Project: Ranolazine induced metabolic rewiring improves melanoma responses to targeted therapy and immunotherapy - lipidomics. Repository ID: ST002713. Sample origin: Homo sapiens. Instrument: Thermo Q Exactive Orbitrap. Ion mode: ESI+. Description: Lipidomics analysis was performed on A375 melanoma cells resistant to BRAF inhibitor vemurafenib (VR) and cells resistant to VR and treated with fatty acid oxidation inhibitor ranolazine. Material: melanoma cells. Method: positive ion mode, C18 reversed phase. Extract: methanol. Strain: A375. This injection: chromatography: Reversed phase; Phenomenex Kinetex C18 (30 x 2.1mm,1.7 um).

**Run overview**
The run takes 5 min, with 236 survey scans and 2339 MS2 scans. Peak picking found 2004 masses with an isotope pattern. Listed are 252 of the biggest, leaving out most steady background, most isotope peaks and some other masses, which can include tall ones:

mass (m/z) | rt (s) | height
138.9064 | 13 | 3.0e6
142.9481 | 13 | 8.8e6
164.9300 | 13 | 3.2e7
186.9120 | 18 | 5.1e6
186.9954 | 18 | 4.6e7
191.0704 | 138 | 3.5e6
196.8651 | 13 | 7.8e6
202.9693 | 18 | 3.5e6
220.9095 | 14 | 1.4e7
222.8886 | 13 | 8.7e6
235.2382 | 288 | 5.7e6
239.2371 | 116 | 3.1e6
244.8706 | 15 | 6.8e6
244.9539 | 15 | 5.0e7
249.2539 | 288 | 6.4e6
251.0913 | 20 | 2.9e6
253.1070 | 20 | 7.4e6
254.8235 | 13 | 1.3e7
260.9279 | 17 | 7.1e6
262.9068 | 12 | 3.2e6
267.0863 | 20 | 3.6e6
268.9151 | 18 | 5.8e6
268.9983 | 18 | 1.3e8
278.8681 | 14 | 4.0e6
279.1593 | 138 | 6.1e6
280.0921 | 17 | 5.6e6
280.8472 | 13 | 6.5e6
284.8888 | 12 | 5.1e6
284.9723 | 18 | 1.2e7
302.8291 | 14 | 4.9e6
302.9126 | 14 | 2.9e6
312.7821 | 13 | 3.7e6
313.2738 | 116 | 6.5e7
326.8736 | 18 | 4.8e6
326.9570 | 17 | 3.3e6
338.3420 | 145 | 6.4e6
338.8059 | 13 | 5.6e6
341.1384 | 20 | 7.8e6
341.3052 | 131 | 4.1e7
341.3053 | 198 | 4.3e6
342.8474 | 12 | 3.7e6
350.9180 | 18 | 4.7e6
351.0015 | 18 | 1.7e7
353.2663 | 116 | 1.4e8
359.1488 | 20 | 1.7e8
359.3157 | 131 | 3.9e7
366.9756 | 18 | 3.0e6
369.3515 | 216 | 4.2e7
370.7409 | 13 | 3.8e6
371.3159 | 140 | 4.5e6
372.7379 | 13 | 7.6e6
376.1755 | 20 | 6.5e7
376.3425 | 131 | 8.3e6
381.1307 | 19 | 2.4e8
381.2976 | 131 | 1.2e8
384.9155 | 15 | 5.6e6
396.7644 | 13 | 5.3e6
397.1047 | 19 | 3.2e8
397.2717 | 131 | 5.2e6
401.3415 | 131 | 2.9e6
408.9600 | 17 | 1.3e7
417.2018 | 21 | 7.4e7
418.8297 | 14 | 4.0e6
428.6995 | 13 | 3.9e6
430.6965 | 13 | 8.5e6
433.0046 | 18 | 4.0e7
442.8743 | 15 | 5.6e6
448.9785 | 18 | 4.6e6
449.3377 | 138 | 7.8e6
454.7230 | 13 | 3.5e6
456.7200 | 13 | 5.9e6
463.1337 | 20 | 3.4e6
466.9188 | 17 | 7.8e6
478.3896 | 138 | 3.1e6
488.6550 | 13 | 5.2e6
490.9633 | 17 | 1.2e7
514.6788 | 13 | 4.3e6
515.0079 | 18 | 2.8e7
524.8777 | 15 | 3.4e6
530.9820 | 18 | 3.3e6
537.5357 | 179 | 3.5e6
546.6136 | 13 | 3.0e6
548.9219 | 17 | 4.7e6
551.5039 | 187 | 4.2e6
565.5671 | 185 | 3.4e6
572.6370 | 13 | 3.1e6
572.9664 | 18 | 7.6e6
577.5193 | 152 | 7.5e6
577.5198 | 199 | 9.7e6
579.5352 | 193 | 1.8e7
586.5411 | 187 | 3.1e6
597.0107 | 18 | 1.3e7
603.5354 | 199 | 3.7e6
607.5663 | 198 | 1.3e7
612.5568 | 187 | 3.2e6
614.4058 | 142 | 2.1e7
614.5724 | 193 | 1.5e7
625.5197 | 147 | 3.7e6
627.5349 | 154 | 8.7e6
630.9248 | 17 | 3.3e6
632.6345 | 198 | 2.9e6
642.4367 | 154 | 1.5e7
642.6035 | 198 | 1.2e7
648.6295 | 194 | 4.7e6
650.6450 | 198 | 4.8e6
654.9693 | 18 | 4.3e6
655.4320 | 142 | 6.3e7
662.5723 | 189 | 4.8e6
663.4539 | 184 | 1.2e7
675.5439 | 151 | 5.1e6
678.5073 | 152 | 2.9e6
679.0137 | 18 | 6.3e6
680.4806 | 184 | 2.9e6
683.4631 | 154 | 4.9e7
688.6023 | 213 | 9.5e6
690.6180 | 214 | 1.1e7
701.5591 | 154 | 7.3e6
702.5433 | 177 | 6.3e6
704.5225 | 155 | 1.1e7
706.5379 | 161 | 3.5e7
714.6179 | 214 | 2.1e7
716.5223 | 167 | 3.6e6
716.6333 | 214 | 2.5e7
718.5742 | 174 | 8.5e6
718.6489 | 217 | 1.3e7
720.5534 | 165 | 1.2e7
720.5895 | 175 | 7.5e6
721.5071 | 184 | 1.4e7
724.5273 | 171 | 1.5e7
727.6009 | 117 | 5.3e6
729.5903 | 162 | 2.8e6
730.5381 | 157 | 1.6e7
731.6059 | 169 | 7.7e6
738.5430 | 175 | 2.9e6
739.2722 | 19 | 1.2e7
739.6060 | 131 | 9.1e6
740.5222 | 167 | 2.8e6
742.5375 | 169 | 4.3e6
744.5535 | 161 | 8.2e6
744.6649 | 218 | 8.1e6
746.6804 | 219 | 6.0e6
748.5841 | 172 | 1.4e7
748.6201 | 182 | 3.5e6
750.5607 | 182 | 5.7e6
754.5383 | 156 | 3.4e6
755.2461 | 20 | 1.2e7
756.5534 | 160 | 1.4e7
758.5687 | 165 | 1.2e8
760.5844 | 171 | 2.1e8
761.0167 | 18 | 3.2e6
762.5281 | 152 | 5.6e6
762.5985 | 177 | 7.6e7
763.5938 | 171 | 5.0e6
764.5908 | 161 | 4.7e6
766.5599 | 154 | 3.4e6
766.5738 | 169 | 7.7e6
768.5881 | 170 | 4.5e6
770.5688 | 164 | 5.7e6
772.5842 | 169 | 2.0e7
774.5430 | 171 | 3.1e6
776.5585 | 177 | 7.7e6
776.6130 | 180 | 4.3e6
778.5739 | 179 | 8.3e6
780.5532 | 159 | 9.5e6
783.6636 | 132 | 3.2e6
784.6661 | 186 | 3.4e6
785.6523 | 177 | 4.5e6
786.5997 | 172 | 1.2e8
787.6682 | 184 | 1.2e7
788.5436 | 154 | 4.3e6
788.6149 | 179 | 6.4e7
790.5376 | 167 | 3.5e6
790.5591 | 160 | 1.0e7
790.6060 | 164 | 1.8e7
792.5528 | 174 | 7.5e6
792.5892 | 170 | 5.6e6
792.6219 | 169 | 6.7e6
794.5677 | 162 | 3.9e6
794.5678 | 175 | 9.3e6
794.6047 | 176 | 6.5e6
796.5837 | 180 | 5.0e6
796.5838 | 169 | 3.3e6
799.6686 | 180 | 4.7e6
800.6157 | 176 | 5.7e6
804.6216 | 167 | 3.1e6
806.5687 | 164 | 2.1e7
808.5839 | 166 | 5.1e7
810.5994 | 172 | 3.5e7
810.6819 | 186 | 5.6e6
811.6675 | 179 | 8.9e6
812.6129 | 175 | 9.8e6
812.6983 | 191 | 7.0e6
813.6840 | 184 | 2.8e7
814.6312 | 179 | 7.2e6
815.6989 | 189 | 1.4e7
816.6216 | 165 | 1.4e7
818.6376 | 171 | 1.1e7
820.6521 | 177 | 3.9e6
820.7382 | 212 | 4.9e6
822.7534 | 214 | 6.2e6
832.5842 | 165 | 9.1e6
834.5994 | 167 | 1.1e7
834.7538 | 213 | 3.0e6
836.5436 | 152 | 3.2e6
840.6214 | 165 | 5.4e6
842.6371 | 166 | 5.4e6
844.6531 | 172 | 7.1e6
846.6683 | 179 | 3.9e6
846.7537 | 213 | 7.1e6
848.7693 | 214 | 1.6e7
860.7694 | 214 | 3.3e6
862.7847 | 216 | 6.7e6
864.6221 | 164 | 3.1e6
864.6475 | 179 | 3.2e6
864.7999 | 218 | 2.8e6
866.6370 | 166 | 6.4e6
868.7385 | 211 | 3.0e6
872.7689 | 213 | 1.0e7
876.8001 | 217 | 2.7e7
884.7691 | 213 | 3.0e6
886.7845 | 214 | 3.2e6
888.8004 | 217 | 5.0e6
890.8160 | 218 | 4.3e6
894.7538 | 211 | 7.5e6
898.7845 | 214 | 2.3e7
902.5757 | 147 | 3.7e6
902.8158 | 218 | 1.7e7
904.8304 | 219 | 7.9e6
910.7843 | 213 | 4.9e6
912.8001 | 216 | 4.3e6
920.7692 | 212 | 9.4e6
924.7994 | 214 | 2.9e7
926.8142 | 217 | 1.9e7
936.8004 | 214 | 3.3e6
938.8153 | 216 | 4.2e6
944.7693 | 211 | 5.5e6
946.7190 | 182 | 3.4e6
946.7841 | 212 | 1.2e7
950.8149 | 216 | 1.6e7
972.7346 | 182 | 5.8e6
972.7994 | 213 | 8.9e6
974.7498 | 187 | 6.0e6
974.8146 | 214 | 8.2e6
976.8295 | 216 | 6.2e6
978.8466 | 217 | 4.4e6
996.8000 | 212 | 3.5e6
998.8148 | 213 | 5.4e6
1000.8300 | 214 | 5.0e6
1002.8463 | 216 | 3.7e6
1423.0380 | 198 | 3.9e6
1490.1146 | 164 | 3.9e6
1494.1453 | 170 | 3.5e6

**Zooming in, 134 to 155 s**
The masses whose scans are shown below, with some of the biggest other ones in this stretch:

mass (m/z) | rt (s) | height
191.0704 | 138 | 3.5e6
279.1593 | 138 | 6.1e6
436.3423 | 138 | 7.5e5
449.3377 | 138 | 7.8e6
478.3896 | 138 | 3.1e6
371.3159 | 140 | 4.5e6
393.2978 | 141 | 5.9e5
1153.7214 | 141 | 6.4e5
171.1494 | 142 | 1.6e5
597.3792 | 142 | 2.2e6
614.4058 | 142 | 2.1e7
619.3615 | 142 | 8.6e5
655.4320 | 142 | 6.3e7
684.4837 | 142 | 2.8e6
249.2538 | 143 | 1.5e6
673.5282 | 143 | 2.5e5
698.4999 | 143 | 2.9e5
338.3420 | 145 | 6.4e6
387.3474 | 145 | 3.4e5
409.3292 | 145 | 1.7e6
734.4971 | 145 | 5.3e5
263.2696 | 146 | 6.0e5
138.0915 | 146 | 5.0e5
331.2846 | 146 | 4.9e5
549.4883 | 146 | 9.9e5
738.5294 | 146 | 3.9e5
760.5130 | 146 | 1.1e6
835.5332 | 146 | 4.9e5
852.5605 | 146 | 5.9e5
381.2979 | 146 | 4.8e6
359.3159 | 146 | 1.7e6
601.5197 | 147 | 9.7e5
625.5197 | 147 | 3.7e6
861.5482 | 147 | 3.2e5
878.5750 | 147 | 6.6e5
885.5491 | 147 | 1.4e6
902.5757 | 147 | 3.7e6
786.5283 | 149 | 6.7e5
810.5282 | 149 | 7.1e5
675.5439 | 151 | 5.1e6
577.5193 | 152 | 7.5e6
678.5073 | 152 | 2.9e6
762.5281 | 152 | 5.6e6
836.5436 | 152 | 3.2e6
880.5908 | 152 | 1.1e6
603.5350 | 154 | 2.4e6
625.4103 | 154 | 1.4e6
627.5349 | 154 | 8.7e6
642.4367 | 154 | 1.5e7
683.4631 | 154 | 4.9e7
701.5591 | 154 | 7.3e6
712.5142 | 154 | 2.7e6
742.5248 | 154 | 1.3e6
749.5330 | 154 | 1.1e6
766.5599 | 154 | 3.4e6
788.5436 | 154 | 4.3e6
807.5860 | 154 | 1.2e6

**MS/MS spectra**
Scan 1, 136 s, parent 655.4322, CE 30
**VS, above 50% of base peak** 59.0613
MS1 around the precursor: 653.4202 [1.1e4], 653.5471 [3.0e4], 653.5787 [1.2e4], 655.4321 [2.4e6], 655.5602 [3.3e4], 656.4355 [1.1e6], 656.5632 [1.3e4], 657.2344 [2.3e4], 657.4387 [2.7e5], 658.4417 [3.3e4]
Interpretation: Best ion formula, uncertain: C38H59N2O7+. This ion alone may not settle the call.
Peak assignments:
59.0613 C2H7N2+

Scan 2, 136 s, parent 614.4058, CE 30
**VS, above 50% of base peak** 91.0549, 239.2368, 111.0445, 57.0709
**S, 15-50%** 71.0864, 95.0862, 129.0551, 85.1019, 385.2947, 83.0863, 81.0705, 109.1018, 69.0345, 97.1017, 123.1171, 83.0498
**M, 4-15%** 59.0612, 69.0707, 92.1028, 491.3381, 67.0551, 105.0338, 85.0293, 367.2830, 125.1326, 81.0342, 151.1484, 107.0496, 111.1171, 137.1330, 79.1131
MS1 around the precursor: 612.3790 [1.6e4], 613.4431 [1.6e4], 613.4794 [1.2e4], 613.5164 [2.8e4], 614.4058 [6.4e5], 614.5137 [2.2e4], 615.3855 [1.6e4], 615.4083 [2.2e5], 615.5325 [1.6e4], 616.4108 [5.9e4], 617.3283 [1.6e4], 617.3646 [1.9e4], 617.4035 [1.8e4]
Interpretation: Ion C36H56NO7+, likely [M+NH4]+ of C36H52O7; structure open.
Peak assignments:
491.3381 C29H47O6+ (C7H9NO lost)
151.1484 C11H19+
137.1330 C10H17+
129.0551 C6H9O3+
125.1326 C9H17+
123.1171 C9H15+
111.1171 C8H15+
111.0445 C6H7O2+
109.1018 C8H13+
107.0496 C7H7O+
105.0338 C7H5O+
97.1017 C7H13+
95.0862 C7H11+
91.0549 C7H7+
85.1019 C6H13+
85.0293 C4H5O2+
83.0863 C6H11+
83.0498 C5H7O+
81.0705 C6H9+
81.0342 C5H5O+
71.0864 C5H11+
69.0707 C5H9+
69.0345 C4H5O+
67.0551 C5H7+
57.0709 C4H9+
Structure candidates for C36H52O7 [M+NH4]+, most likely first:
CCCCCCCCCCCCCCCC(=O)OCC(O)C1OC(c2ccccc2)OC2COC(c3ccccc3)OC21: 0.14
CCCCCCCCCCCCCCCC(=O)OC1COC(c2ccccc2)OC1C1OC(c2ccccc2)OCC1O (in silico): 0.04
not listed: 0.82

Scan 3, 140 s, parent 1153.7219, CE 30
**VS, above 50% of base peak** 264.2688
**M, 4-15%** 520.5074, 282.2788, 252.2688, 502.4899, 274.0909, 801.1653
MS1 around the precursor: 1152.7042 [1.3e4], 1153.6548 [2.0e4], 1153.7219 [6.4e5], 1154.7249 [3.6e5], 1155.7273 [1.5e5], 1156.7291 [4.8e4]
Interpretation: [M+H]+ of C57H104N2O21; a weak lead is GM3 d18:1/16:0, CCCCCCCCCCCCCC=CC(O)C(COC1OC(CO)C(OC2OC(CO)C(O)C(OC3(C(=O)O)CC(O)C(NC(C)=O)C(C(O)C(O)CO)O3)C2O)C(O)C1O)NC(=O)CCCCCCCCCCCCCCC or something close to it. Likely class: Sphingolipids.
Peak assignments:
264.2688 C18H34N+
252.2688 C17H34N+

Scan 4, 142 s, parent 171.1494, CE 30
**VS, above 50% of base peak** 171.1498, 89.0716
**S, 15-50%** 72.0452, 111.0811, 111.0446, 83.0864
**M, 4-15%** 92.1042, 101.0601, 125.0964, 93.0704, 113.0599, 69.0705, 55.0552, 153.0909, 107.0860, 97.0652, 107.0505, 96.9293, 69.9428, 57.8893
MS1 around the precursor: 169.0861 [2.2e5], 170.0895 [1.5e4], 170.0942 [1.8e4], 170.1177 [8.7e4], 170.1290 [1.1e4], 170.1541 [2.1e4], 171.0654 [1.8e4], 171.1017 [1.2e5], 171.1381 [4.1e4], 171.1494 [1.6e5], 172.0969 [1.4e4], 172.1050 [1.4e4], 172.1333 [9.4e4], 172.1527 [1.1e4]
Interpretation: Ion C9H19N2O+, likely [M+H]+ of C9H18N2O; structure open.
Peak assignments:
171.1498 C9H19N2O+ precursor
125.0964 C8H13O+ (CH6N2 lost)
111.0811 C7H11O+ (C2H8N2 lost)
107.0860 C8H11+
97.0652 C6H9O+ (C3H10N2 lost)
93.0704 C7H9+
89.0716 C3H9N2O+ (C6H10 lost)
83.0864 C6H11+ (C3H8N2O lost)
72.0452 C3H6NO+ (C6H13N lost)
69.0705 C5H9+ (C4H10N2O lost)
55.0552 C4H7+ (C5H12N2O lost)
Structure candidates for C9H18N2O [M+H]+, most likely first:
3-Cyclohexyl-1,1-dimethylurea, CN(C)C(=O)NC1CCCCC1: 0.11
not listed: 0.89

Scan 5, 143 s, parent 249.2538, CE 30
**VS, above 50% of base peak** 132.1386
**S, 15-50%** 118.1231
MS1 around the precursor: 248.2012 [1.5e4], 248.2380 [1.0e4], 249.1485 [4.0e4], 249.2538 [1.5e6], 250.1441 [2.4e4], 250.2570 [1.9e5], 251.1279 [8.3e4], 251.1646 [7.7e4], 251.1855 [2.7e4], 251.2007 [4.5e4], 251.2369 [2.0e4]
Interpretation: By mass alone: 132.1386 C7H18NO+, 118.1231 C6H16NO+. No confident formula. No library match.

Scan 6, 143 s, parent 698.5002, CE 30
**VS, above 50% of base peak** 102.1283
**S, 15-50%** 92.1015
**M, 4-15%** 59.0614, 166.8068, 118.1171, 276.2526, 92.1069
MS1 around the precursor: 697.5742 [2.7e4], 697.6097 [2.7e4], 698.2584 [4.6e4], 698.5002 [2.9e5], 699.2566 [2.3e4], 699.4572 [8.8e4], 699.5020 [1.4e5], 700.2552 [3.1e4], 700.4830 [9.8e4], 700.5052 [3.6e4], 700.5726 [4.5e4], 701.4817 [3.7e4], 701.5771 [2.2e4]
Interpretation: By mass alone: 102.1283 C6H16N+, 59.0614 C2H7N2+. No confident formula. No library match.

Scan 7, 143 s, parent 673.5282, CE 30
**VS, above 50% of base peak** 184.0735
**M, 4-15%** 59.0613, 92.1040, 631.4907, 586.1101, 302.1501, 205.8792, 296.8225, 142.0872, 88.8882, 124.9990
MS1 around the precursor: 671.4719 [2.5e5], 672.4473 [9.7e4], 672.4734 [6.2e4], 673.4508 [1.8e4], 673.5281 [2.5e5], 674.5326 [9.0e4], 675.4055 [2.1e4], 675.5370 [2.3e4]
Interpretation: [M+H]+ of SM 32:2;O2, C37H73N2O6P (rule-based lipid annotation).
Peak assignments:
184.0735 C5H15NO4P+
142.0872 C7H12NO2+
124.9990 C4HN2O3+
59.0613 C2H7N2+

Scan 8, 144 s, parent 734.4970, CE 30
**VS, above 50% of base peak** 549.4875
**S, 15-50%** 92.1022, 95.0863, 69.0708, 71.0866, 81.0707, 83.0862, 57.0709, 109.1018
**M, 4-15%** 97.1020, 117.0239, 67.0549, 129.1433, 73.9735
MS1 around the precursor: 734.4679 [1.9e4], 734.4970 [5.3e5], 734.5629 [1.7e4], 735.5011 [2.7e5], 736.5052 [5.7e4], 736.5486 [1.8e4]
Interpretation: Fragments are those of a phosphatidylserine. Mass fits PS 32:1, C38H72NO10P, as [M+H]+.
Peak assignments:
109.1018 C8H13+
97.1020 C7H13+
95.0863 C7H11+
83.0862 C6H11+
81.0707 C6H9+
71.0866 C5H11+
69.0708 C5H9+
67.0549 C5H7+
57.0709 C4H9+

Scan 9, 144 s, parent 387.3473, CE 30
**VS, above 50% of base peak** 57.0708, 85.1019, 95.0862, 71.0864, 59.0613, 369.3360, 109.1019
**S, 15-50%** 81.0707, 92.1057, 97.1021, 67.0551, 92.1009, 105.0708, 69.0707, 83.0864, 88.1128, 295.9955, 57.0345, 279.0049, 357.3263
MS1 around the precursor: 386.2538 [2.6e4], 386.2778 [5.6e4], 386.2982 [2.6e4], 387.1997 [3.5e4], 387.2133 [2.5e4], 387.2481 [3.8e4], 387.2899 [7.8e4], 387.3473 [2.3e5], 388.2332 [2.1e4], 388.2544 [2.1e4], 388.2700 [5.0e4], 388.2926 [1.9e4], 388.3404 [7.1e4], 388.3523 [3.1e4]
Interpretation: [M+H]+ of MG 20:0, C23H46O4.
Peak assignments:
109.1019 C8H13+
105.0708 C8H9+
97.1021 C7H13+
95.0862 C7H11+
85.1019 C6H13+
83.0864 C6H11+
81.0707 C6H9+
71.0864 C5H11+
69.0707 C5H9+
67.0551 C5H7+
57.0708 C4H9+
57.0345 C3H5O+

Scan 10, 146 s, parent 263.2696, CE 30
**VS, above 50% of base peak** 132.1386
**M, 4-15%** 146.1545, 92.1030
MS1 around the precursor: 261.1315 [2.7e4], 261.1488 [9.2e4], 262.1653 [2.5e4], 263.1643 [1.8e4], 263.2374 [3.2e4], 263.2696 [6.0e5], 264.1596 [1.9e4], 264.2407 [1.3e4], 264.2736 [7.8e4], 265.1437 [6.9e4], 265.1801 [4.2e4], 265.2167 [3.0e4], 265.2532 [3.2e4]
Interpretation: Best ion formula, uncertain: C14H35N2O2+. A better scan would help confirm this.
Peak assignments:
146.1545 C8H20NO+ (C6H15NO lost)
132.1386 C7H18NO+ (C7H17NO lost)

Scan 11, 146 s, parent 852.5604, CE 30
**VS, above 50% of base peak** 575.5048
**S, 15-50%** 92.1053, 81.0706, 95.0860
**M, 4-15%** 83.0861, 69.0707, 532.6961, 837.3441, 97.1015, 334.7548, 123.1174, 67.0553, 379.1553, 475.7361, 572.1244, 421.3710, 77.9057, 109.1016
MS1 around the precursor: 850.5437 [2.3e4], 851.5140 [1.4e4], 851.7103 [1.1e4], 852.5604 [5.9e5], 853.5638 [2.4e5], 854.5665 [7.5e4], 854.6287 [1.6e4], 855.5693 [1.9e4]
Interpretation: PI 34:2, C43H79O13P, [M+NH4]+; phosphatidylinositol by its class-specific fragments. Sum composition; the individual chains are not resolved.
Peak assignments:
575.5048 C37H67O4+
421.3710 C27H49O3+
123.1174 C9H15+
109.1016 C8H13+
97.1015 C7H13+
95.0860 C7H11+
83.0861 C6H11+
81.0706 C6H9+
69.0707 C5H9+
67.0553 C5H7+

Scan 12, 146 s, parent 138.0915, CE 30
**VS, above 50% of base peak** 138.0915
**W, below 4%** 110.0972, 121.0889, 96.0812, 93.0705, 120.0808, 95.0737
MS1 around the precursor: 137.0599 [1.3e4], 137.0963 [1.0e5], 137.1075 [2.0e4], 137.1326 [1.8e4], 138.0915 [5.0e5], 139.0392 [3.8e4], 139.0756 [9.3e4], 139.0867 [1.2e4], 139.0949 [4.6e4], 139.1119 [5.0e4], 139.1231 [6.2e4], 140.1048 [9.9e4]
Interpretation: The ion is C8H12NO+.
Peak assignments:
138.0915 C8H12NO+ precursor
121.0889 C8H11N+•
120.0808 C8H10N+ (H2O lost)
110.0972 C7H12N+ (CO lost)
96.0812 C6H10N+ (C2H2O lost)
93.0705 C7H9+ (CH3NO lost)

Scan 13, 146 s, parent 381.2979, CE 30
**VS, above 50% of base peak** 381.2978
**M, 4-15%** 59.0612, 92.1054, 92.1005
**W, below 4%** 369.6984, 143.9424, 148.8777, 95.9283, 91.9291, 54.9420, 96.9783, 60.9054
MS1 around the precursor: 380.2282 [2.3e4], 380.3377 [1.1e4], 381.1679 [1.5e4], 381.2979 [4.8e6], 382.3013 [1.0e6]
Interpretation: The ion is C21H42NaO4+. This ion alone may not settle the call.

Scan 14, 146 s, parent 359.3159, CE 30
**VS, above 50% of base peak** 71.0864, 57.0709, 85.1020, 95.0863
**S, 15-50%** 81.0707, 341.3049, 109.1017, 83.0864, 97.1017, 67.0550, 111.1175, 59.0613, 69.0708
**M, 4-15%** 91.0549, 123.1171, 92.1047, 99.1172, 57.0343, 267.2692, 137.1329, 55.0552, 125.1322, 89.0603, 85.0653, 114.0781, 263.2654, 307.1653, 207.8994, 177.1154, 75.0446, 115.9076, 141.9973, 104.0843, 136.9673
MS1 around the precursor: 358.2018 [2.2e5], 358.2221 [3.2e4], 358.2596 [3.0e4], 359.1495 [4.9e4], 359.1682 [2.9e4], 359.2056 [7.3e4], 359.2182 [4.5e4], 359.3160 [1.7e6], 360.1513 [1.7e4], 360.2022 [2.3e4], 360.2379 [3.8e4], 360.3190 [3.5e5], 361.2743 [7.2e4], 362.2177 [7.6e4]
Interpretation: C21H42O4, seen as [M+H]+: MG 18:0. Class: monoacylglycerol.
Peak assignments:
137.1329 C10H17+
123.1171 C9H15+
111.1175 C8H15+
109.1017 C8H13+
99.1172 C7H15+
97.1017 C7H13+
95.0863 C7H11+
85.1020 C6H13+
85.0653 C5H9O+
83.0864 C6H11+
81.0707 C6H9+
75.0446 C3H7O2+
71.0864 C5H11+
69.0708 C5H9+
67.0550 C5H7+
57.0709 C4H9+
57.0343 C3H5O+
55.0552 C4H7+

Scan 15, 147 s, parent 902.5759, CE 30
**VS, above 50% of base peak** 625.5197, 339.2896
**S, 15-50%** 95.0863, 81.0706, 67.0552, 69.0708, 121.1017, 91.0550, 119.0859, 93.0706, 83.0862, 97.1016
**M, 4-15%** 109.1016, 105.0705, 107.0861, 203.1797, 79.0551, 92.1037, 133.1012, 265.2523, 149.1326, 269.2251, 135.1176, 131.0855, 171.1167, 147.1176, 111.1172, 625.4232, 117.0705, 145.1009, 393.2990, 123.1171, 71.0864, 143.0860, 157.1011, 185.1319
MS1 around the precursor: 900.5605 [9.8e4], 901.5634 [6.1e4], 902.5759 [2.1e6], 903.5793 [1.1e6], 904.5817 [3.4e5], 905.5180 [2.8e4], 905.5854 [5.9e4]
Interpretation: Fragments are those of a phosphatidylinositol. Mass fits PI 38:5, C47H81O13P, as [M+NH4]+.
Peak assignments:
339.2896 C21H39O3+
203.1797 C15H23+
157.1011 C12H13+
149.1326 C11H17+
147.1176 C11H15+
143.0860 C11H11+
135.1176 C10H15+
133.1012 C10H13+
131.0855 C10H11+
123.1171 C9H15+
121.1017 C9H13+
119.0859 C9H11+
117.0705 C9H9+
111.1172 C8H15+
109.1016 C8H13+
107.0861 C8H11+
105.0705 C8H9+
97.1016 C7H13+
95.0863 C7H11+
93.0706 C7H9+
91.0550 C7H7+
83.0862 C6H11+
81.0706 C6H9+
79.0551 C6H7+
71.0864 C5H11+
69.0708 C5H9+
67.0552 C5H7+

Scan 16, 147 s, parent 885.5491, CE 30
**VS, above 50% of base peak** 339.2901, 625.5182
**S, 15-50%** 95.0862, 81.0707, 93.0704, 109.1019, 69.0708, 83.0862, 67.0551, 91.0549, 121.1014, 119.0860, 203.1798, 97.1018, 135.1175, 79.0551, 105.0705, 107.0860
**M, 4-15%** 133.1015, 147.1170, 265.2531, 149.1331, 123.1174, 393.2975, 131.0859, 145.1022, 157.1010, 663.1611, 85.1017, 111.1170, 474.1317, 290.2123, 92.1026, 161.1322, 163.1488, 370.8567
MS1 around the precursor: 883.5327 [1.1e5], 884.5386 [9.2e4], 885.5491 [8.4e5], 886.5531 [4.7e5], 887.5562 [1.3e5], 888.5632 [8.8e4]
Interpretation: Elutes with scan 15, and the two masses fit one molecule, C47H81O13P, as [M+NH4]+ there and [M+H]+ here. So this ion is probably C47H82O13P+.
Peak assignments:
625.5182 C34H74O7P+
339.2901 C21H39O3+
265.2531 C18H33O+
203.1798 C15H23+
163.1488 C12H19+
149.1331 C11H17+
147.1170 C11H15+
145.1022 C11H13+
135.1175 C10H15+
133.1015 C10H13+
131.0859 C10H11+
123.1174 C9H15+
121.1014 C9H13+
119.0860 C9H11+
111.1170 C8H15+
109.1019 C8H13+
107.0860 C8H11+
105.0705 C8H9+
97.1018 C7H13+
95.0862 C7H11+
93.0704 C7H9+
91.0549 C7H7+
85.1017 C6H13+
83.0862 C6H11+
81.0707 C6H9+
79.0551 C6H7+
69.0708 C5H9+
67.0551 C5H7+

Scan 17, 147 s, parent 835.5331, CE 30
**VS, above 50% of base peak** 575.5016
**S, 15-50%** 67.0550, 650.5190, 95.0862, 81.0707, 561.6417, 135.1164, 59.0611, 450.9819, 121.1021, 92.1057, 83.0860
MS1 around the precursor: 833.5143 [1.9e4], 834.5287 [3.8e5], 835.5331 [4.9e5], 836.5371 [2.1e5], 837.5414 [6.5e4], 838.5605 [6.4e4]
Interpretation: Comes out with scan 11, and the two masses fit one molecule, C43H79O13P, as [M+NH4]+ there and [M+H]+ here. That would make the ion C43H80O13P+.
Peak assignments:
121.1021 C9H13+
95.0862 C7H11+
83.0860 C6H11+
81.0707 C6H9+
67.0550 C5H7+

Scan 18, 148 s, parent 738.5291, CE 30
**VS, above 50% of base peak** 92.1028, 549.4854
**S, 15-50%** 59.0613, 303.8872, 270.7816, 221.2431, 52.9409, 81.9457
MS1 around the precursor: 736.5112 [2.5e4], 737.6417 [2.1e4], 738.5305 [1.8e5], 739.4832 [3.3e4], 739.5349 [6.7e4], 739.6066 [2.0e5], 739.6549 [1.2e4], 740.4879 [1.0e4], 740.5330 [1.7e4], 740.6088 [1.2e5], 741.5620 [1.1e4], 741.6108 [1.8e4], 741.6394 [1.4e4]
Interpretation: Best ion formula, uncertain: C38H77NO10P+. Much of the strong signal is not assigned to this ion.

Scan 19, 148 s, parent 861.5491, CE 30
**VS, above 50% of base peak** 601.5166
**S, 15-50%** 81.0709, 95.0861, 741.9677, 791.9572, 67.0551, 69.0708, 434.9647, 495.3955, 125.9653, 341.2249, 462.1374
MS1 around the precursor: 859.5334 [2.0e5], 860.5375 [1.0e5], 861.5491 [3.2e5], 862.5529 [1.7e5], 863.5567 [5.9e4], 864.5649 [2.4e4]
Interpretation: Tentatively the lipid PI 36:3 (C45H81O13P, [M+H]+).
Peak assignments:
341.2249 C19H34O3P+
95.0861 C7H11+
81.0709 C6H9+
69.0708 C5H9+
67.0551 C5H7+

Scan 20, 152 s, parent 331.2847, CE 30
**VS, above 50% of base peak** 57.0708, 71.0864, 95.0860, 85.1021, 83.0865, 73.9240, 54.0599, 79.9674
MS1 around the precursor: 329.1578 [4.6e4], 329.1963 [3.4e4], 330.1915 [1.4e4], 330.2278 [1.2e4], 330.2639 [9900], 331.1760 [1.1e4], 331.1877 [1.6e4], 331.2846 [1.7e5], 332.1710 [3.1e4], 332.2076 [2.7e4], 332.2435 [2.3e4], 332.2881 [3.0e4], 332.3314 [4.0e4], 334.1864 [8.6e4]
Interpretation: The ion is C19H39O4+.
Peak assignments:
95.0860 C7H11+
85.1021 C6H13+
83.0865 C6H11+
71.0864 C5H11+
57.0708 C4H9+

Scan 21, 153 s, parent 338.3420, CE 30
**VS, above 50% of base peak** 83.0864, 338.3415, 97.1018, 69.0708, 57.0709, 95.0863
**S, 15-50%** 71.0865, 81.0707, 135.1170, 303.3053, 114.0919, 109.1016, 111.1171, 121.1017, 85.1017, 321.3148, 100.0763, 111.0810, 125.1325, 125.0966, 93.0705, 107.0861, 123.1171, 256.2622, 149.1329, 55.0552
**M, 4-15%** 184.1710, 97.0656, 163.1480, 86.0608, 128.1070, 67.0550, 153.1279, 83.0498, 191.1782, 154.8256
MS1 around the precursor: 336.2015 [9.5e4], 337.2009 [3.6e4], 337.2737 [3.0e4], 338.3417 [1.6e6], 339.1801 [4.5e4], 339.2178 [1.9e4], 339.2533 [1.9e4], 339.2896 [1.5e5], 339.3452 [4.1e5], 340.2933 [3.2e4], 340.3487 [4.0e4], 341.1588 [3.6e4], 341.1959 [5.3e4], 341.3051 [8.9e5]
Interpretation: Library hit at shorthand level: FA 22:1 amide | C22H43NO | [M+H]+.
Peak assignments:
338.3415 C22H44NO+ precursor
303.3053 C22H39+ (H2O + NH3 lost)
184.1710 C11H22NO+ (C11H22 lost)
149.1329 C11H17+
135.1170 C10H15+
128.1070 C7H14NO+
125.1325 C9H17+
125.0966 C8H13O+
123.1171 C9H15+
121.1017 C9H13+
114.0919 C6H12NO+
111.1171 C8H15+
111.0810 C7H11O+
109.1016 C8H13+
107.0861 C8H11+
100.0763 C5H10NO+
97.1018 C7H13+
97.0656 C6H9O+
95.0863 C7H11+
93.0705 C7H9+
86.0608 C4H8NO+
85.1017 C6H13+
83.0864 C6H11+
81.0707 C6H9+
71.0865 C5H11+
69.0708 C5H9+
67.0550 C5H7+
57.0709 C4H9+
55.0552 C4H7+

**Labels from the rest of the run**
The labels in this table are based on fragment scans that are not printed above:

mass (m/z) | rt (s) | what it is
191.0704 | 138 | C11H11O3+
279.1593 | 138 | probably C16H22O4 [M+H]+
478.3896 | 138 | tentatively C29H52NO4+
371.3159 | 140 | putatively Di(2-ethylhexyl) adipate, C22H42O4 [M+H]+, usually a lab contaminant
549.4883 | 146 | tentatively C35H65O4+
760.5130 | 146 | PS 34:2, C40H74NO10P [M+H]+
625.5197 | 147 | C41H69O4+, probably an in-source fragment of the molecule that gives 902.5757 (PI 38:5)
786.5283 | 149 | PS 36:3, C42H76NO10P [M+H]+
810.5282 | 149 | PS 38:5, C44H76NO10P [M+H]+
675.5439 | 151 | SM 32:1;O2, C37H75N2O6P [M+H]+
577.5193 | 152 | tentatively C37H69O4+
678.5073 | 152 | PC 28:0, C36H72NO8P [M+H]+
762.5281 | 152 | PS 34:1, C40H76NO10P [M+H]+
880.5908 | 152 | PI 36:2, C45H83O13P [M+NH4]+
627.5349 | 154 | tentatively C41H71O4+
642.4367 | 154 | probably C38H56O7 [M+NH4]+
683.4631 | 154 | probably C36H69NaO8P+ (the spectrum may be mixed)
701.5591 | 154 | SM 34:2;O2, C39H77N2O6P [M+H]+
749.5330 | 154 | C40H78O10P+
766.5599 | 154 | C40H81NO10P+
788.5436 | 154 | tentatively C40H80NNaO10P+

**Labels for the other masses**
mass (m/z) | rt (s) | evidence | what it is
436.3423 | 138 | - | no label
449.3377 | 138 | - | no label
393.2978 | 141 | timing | probably [M+Na]+ of the molecule that gives 371.3159 (putatively Di(2-ethylhexyl) adipate), usually a lab contaminant
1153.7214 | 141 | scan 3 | tentatively GM3 d18:1/16:0 or an isomer, C57H104N2O21 [M+H]+
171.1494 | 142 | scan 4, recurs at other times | probably C9H18N2O [M+H]+ (perhaps background, or a peak's tail)
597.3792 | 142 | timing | probably [M+H]+ of the molecule that gives 614.4058 (C36H52O7)
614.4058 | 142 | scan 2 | probably C36H52O7 [M+NH4]+
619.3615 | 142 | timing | probably [M+Na]+ of the molecule that gives 614.4058 (C36H52O7)
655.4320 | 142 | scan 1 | tentatively C38H59N2O7+
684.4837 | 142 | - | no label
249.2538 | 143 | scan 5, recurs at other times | no label (perhaps background, or a peak's tail)
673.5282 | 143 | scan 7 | SM 32:2;O2, C37H73N2O6P [M+H]+
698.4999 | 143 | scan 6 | no label
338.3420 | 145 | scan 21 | putatively FA 22:1 amide, C22H43NO [M+H]+, usually a lab contaminant
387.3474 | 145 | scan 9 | MG 20:0, C23H46O4 [M+H]+
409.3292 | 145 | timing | probably [M+Na]+ of the molecule that gives 387.3474 (MG 20:0)
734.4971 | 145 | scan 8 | PS 32:1, C38H72NO10P [M+H]+
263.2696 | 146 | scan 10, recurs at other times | tentatively C14H35N2O2+ (perhaps background, or a peak's tail)
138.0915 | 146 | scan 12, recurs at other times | C8H12NO+ (perhaps background, or a peak's tail)
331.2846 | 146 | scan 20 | C19H39O4+
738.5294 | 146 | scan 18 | tentatively C38H77NO10P+ (the spectrum may be mixed)
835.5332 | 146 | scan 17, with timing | probably [M+H]+ of the molecule that gives 852.5605 (PI 34:2)
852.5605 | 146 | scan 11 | PI 34:2, C43H79O13P [M+NH4]+
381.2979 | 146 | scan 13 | probably C21H42NaO4+
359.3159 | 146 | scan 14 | putatively MG 18:0, C21H42O4 [M+H]+
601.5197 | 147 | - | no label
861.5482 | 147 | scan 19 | tentatively PI 36:3, C45H81O13P [M+H]+
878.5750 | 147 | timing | probably [M+NH4]+ of the molecule that gives 861.5482 (tentatively PI 36:3)
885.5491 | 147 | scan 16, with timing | probably [M+H]+ of the molecule that gives 902.5757 (PI 38:5)
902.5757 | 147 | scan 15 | PI 38:5, C47H81O13P [M+NH4]+
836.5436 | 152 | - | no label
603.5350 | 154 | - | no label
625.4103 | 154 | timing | probably [M+H]+ of the molecule that gives 642.4367 (C38H56O7)
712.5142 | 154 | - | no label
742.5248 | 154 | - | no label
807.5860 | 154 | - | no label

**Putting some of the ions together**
- At 140 s, 2 masses probably come from one molecule, putatively Di(2-ethylhexyl) adipate (C22H42O4), usually a lab contaminant: 371.3159 [M+H]+ and 393.2978 [M+Na]+.
- At 142 s, 3 masses probably come from one molecule, C36H52O7: 614.4058 [M+NH4]+, 597.3792 [M+H]+ and 619.3615 [M+Na]+.
- At 145 s, 2 masses probably come from one molecule, MG 20:0 (C23H46O4): 387.3474 [M+H]+ and 409.3292 [M+Na]+.
- At 146 s, 2 masses probably come from one molecule, PI 34:2 (C43H79O13P): 852.5605 [M+NH4]+ and 835.5332 [M+H]+.
- At 147 s, 3 masses probably come from one molecule, PI 38:5 (C47H81O13P): 902.5757 [M+NH4]+, 885.5491 [M+H]+ and 625.5197 fragment.
- At 147 s, 2 masses probably come from one molecule, tentatively PI 36:3 (C45H81O13P): 861.5482 [M+H]+ and 878.5750 [M+NH4]+.
- At 154 s, 2 masses probably come from one molecule, C38H56O7: 642.4367 [M+NH4]+ and 625.4103 [M+H]+.